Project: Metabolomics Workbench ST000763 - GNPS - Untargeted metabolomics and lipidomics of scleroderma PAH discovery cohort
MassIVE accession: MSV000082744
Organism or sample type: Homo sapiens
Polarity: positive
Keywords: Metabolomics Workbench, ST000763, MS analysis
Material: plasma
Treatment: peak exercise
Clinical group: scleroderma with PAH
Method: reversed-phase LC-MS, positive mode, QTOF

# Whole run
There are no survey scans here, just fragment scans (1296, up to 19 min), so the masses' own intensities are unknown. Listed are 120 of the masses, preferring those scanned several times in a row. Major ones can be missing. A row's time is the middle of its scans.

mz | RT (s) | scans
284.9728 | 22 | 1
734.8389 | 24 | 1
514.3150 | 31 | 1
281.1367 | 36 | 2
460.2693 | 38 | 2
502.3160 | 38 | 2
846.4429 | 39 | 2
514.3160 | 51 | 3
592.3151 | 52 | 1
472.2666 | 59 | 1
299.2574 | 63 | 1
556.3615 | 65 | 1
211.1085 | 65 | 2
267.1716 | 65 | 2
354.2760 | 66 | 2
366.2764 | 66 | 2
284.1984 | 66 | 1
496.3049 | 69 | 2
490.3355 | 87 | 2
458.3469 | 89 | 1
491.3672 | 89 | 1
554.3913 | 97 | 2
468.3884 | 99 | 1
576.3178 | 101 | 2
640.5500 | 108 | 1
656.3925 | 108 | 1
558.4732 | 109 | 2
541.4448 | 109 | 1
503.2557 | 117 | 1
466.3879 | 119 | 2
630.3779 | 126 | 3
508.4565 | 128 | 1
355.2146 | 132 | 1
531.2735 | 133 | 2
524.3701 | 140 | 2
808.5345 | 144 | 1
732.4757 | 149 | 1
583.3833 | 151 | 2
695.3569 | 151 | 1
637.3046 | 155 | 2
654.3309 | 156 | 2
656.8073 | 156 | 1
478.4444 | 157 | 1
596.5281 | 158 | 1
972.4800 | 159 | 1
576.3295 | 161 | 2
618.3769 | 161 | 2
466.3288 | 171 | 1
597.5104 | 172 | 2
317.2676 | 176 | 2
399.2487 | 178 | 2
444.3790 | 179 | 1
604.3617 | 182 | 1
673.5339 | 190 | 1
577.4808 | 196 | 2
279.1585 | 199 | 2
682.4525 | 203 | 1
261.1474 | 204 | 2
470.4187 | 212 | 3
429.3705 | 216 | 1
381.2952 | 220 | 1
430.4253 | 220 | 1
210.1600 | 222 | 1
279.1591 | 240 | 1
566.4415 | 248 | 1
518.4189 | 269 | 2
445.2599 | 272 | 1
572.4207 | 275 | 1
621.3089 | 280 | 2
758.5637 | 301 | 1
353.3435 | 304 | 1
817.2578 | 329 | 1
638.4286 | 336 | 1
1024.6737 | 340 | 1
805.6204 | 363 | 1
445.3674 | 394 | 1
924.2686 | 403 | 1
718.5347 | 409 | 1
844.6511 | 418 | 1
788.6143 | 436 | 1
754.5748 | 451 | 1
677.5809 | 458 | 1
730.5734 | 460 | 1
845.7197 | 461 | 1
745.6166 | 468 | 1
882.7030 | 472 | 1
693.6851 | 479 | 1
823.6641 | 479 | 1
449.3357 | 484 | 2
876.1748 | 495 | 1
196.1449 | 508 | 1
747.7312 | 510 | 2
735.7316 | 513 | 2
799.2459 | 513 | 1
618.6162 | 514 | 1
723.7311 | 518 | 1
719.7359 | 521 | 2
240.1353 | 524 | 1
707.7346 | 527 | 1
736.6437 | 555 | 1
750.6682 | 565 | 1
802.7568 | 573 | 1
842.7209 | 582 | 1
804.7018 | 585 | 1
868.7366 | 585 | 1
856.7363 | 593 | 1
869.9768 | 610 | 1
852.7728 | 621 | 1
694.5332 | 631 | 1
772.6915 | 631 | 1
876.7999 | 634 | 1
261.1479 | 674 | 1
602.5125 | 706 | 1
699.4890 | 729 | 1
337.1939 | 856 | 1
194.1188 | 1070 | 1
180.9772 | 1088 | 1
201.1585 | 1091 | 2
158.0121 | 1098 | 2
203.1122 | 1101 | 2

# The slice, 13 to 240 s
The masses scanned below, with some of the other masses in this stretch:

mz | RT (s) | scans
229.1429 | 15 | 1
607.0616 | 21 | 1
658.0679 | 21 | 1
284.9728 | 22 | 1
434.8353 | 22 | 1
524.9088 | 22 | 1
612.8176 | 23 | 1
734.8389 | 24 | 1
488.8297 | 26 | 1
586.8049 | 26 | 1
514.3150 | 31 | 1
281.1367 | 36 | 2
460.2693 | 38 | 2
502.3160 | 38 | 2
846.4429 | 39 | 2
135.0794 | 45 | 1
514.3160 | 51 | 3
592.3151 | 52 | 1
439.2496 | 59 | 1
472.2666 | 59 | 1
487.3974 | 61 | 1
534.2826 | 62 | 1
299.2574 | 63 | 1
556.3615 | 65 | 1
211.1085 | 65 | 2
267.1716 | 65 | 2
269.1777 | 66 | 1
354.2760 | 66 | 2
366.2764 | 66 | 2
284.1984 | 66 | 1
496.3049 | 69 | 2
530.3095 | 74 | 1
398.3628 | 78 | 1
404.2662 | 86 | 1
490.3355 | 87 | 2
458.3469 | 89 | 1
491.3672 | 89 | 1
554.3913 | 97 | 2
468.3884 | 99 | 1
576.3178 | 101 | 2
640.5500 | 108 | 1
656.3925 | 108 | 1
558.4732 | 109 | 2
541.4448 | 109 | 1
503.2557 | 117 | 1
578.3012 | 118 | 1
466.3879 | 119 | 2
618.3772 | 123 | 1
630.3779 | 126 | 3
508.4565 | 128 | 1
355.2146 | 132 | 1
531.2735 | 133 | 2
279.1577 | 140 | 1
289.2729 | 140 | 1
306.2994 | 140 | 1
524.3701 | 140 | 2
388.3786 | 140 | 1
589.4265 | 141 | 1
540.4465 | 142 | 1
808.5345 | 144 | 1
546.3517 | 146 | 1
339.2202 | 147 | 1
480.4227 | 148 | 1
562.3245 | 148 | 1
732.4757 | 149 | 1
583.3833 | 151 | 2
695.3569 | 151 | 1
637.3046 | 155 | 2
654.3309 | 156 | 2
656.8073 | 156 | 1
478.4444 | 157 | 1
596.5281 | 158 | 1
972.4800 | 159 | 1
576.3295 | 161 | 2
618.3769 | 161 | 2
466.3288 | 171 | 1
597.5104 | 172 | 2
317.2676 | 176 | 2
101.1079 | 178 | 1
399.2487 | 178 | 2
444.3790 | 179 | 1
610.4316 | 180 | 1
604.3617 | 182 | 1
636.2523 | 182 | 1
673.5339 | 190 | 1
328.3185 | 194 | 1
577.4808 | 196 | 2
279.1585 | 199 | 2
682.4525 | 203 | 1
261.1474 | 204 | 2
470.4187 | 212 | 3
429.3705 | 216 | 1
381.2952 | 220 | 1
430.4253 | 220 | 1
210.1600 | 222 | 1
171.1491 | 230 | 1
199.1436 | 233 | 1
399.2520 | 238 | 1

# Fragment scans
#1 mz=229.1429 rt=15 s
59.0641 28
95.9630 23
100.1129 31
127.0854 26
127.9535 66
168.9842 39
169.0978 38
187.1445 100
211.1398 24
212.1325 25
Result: Ion formula probably C12H21O4+. The call may need more than this one scan. Much of the strong signal is not assigned to this ion.

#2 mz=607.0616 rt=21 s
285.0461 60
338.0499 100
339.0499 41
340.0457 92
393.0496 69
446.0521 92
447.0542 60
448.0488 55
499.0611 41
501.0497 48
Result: Reads as inorganic or metal-containing ion. A better scan would help confirm this. Confidence 0.65.

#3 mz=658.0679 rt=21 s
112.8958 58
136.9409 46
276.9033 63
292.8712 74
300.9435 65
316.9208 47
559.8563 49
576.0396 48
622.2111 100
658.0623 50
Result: Reads as inorganic or metal-containing ion. Confidence 0.65.

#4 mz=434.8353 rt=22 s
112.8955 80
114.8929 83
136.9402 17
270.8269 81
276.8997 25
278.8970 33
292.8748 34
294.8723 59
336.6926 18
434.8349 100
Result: Reads as inorganic or metal-containing ion. Confidence 0.80.

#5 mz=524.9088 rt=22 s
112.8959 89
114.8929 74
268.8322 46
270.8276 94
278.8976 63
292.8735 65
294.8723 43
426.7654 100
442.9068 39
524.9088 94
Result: Reads as inorganic or metal-containing ion. Confidence 0.80.

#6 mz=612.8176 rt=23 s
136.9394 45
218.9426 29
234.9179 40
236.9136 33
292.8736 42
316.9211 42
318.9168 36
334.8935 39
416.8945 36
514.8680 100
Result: Reads as inorganic or metal-containing ion. Confidence 0.80.

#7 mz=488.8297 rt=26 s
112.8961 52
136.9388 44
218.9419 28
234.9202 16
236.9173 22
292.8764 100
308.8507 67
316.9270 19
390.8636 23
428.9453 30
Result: Reads as inorganic or metal-containing ion. Confidence 0.80.

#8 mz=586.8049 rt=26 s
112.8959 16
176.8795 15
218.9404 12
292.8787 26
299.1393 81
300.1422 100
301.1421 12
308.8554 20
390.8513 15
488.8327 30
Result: Reads as inorganic or metal-containing ion. Confidence 0.80.

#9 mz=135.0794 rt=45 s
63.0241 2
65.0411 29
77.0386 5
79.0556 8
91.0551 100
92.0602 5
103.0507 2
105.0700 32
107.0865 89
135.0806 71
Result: Likely formula C9H10O ([M+H]+, ion C9H11O+). A better scan would help confirm this. Confidence 0.76.
Candidates for C9H10O [M+H]+, with the chance of each: Phenylacetone, CC(=O)Cc1ccccc1 17%; 2,4-Dimethylbenzaldehyde, Cc1ccc(C=O)c(C)c1 9%; none of these 74%
Assigned peaks: 135.0806 = precursor; 105.0700 = C8H9+ (loss of CH2O); 91.0551 = C7H7+ (loss of C2H4O); 77.0386 = C6H5+ (loss of C3H6O)

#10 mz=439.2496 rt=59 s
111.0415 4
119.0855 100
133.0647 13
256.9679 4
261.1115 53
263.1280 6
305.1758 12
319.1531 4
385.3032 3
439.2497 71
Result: Ion formula probably C27H35O5+. Confidence 0.57.
Assigned peaks: 439.2497 = precursor; 319.1531 = C18H23O5+; 305.1758 = C18H25O4+; 263.1280 = C15H19O4+; 261.1115 = C15H17O4+; 133.0647 = C9H9O+; 119.0855 = C9H11+

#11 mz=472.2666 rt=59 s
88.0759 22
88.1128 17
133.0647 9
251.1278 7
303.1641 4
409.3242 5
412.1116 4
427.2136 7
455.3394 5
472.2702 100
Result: Small ions: 88.1128 C5H14N+, 88.0759 C4H10NO+. Formula candidates: C27H38NO6+ 0.08.

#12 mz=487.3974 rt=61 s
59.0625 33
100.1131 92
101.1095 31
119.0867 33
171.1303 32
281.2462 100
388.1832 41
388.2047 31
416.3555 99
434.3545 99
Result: No confident match or formula.

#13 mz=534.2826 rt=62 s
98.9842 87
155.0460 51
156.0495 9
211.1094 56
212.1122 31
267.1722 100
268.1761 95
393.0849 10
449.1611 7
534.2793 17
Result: Formula candidates: C25H45NO9P+ 0.43.

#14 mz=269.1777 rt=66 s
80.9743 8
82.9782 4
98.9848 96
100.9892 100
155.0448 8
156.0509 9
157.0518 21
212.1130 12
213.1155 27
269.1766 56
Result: Mass differences fit C4H8 to 213.1155.

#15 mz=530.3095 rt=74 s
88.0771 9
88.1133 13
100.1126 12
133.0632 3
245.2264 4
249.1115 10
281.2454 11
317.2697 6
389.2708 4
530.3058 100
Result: Small ions: 100.1126 C6H14N+.

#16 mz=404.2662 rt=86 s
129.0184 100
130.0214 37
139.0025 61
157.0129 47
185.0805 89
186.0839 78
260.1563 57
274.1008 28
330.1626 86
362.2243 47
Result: Small ions: 129.0184 C5H5O4+.

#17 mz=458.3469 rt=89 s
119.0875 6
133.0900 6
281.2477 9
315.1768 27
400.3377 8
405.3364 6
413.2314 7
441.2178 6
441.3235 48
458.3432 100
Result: Unassigned.

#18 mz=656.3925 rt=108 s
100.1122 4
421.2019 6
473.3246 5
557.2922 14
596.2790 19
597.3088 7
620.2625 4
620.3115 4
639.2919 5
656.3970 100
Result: Small ions: 100.1122 C6H14N+.

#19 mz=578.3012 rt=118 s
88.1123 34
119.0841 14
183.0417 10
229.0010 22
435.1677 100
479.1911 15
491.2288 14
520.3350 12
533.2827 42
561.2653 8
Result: Mass differences fit CH3NO to 533.2827. Small ions: 88.1123 C5H14N+.

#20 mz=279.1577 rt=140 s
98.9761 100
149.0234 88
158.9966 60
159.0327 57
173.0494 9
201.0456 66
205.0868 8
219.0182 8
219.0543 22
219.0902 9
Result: Reads as calcium adduct ion (CaC10H27N2O4+). Confidence 0.73.

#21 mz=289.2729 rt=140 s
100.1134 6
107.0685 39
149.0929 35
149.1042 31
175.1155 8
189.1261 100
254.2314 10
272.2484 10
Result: Ion formula probably C17H37O3+. A better scan would help confirm this.

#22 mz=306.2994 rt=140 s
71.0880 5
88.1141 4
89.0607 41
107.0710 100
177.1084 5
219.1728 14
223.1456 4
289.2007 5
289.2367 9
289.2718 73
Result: Ion formula probably C17H40NO3+. This ion alone may not settle the call.

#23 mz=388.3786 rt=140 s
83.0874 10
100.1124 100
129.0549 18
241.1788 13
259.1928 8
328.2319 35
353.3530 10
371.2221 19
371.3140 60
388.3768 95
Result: Small ions: 129.0549 C6H9O3+, 100.1124 C6H14N+.

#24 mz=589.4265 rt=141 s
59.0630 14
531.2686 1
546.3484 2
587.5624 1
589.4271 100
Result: Ion formula C30H62NaO9+; adduct and structure open. This ion alone may not settle the call.

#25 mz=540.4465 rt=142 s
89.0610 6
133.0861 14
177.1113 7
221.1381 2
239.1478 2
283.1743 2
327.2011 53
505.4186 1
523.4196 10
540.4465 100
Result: Likely formula C28H58O8 ([M+NH4]+, ion C28H62NO8+). Confidence 0.87.
Candidates for C28H58O8 [M+NH4]+, with the chance of each: CCCCCCCCCCCCCCOCCOCCOCCOCCOCCOCCOCCO 26%; CCCCCCCCCCCCC(C)OCCOCCOCCOCCOCCOCCOCCO (in silico) 6%; none of these 68%
Assigned peaks: 540.4465 = precursor; 523.4196 = C28H59O8+ (loss of NH3); 327.2011 = C14H31O8+; 283.1743 = C12H27O7+

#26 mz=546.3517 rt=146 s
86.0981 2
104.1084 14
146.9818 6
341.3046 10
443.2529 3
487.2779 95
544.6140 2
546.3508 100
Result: LPC 18:0, C26H54NO7P, [M+Na]+ (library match).
Assigned peaks: 546.3508 = precursor; 487.2779 = C23H45NaO7P+ (loss of C3H9N); 443.2529 = C21H41NaO6P+; 341.3046 = C21H41O3+; 146.9818 = C2H5NaO4P+

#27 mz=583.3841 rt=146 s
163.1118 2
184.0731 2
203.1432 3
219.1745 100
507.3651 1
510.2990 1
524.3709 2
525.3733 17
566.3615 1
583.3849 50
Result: Ion formula probably C33H51N4O5+. Confidence 0.57.
Candidates for C33H47N3O5 [M+NH4]+, with the chance of each: CC(C)(C)c1cc(Cn2c(=O)[nH]c(=O)n(Cc3cc(C(C)(C)C)c(O)c(C(C)(C)C)c3)c2=O)cc(C(C)(C)C)c1O 46%; none of these 54%
Assigned peaks: 583.3849 = precursor; 219.1745 = C15H23O+

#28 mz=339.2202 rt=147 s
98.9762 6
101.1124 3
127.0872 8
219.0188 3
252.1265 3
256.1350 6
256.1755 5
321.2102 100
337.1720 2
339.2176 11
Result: Mass differences fit H2O to 321.2102. Small ions: 127.0872 C6H11N2O+. Formula candidates: C17H31N4OS+ 0.09.

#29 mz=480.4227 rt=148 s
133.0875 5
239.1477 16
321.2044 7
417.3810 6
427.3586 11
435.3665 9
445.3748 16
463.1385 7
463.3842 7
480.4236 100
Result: Mass differences fit C2H7N to 435.3665.

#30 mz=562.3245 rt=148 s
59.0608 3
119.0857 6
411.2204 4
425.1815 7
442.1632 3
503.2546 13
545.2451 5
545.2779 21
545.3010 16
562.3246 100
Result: Elutes with scan 26, and together they fit one molecule, C26H54NO7P, as [M+Na]+ there and [M+K]+ here. So this ion is probably C26H54KNO7P+.

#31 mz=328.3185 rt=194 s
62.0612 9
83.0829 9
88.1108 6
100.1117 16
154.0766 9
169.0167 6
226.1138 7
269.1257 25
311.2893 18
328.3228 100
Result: Ion formula C20H42NO2+; adduct and structure open. A better scan would help confirm this.

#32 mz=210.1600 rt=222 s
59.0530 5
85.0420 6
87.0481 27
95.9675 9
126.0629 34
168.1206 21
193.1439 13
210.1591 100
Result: Ion formula probably C11H20N3O+. A better scan would help confirm this.

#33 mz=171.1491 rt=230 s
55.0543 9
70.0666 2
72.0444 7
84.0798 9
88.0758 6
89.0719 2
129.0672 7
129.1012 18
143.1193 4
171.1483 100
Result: Likely formula C9H18N2O ([M+H]+, ion C9H19N2O+). Confidence 0.87.
Assigned peaks: 171.1483 = precursor; 129.1012 = C6H13N2O+ (loss of C3H6); 88.0758 = C4H10NO+ (loss of C5H9N); 84.0798 = C5H10N+ (loss of C4H9NO); 72.0444 = C3H6NO+ (loss of C6H13N); 55.0543 = C4H7+

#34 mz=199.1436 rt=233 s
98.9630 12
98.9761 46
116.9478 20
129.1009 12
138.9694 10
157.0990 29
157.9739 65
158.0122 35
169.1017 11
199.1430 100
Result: Unknown.

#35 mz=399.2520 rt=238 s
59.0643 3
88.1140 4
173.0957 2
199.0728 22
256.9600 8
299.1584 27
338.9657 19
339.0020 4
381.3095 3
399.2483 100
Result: Ion formula C18H40O7P+; adduct and structure open. A better scan would help confirm this.

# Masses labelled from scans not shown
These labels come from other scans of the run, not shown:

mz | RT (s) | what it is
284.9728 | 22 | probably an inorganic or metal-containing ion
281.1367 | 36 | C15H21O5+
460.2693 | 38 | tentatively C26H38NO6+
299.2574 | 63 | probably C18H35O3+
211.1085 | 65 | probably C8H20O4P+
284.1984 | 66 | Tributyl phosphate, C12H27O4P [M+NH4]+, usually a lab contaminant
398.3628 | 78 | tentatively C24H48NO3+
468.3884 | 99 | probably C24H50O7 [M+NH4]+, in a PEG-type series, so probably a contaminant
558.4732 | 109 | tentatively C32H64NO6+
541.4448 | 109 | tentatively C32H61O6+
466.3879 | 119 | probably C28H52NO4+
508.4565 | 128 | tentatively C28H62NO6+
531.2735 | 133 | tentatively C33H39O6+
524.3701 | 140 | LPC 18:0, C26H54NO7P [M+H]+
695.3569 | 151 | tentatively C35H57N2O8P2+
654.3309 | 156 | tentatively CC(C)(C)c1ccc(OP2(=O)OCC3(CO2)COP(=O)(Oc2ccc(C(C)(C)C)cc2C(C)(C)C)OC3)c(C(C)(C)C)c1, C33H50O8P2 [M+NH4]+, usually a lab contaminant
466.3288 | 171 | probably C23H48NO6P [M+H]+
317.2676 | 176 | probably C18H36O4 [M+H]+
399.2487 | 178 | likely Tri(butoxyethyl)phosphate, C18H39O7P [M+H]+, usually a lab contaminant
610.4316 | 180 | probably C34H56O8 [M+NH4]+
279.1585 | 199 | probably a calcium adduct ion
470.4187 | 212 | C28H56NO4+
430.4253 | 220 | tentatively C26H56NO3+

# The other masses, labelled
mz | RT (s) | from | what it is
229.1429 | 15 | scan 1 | tentatively C12H21O4+ (the spectrum may be mixed)
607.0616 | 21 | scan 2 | probably an inorganic or metal-containing ion
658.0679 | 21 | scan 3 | probably an inorganic or metal-containing ion
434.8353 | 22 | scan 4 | probably an inorganic or metal-containing ion
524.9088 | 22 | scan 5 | probably an inorganic or metal-containing ion
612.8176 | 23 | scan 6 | probably an inorganic or metal-containing ion
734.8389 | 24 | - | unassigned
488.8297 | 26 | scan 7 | probably an inorganic or metal-containing ion
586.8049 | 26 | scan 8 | probably an inorganic or metal-containing ion
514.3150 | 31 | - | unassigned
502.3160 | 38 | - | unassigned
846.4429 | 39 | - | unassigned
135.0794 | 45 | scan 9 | probably C9H10O [M+H]+
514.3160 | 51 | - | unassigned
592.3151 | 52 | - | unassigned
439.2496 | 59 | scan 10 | tentatively C27H35O5+
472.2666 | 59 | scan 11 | unassigned
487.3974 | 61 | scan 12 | unassigned
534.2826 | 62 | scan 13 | unassigned
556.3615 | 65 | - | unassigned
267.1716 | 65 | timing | probably [M+H]+ of the molecule that gives 284.1984 (Tributyl phosphate), usually a lab contaminant
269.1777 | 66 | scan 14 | unassigned
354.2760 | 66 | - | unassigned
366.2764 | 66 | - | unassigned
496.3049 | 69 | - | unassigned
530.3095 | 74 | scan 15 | unassigned
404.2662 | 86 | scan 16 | unassigned
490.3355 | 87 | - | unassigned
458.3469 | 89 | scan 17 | unassigned
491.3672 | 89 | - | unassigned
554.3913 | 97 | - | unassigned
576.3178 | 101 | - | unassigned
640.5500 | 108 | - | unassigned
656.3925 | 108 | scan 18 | unassigned
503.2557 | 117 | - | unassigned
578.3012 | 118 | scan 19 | unassigned
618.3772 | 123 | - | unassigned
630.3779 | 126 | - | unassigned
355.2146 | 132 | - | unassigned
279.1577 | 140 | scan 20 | probably a calcium adduct ion
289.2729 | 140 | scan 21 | tentatively C17H37O3+
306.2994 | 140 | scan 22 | tentatively C17H40NO3+, in a PEG-type series, so probably a contaminant
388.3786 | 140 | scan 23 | unassigned
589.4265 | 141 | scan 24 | probably C30H62NaO9+
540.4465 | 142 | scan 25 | probably C28H58O8 [M+NH4]+, in a PEG-type series, so probably a contaminant
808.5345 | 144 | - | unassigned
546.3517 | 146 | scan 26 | putatively LPC 18:0, C26H54NO7P [M+Na]+
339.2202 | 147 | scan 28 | unassigned
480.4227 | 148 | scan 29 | unassigned
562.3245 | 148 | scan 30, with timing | probably [M+K]+ of the molecule that gives 546.3517 (putatively LPC 18:0)
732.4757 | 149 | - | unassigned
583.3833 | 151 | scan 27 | tentatively C33H51N4O5+
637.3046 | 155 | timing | probably [M+H]+ of the molecule that gives 654.3309 (C33H50O8P2), usually a lab contaminant
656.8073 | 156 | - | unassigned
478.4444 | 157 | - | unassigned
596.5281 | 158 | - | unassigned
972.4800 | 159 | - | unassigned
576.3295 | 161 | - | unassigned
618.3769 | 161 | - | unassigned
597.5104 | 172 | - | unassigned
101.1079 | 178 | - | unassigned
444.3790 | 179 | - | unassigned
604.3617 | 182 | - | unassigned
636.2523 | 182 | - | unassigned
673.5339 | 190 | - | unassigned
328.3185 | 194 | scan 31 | probably C20H42NO2+
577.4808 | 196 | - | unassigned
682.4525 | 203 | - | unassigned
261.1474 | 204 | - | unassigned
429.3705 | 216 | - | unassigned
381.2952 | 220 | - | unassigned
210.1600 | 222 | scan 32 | tentatively C11H20N3O+
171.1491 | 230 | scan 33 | probably C9H18N2O [M+H]+
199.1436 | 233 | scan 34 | unassigned
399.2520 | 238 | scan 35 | probably C18H40O7P+

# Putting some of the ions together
- At 66 s, 2 masses probably come from one molecule, Tributyl phosphate (C12H27O4P), usually a lab contaminant: 284.1984 [M+NH4]+ and 267.1716 [M+H]+.
- At 146 s, 2 masses probably come from one molecule, putatively LPC 18:0 (C26H54NO7P): 546.3517 [M+Na]+ and 562.3245 [M+K]+.
- At 156 s, 2 masses probably come from one molecule, tentatively CC(C)(C)c1ccc(OP2(=O)OCC3(CO2)COP(=O)(Oc2ccc(C(C)(C)C)cc2C(C)(C)C)OC3)c(C(C)(C)C)c1 (C33H50O8P2), usually a lab contaminant: 654.3309 [M+NH4]+ and 637.3046 [M+H]+.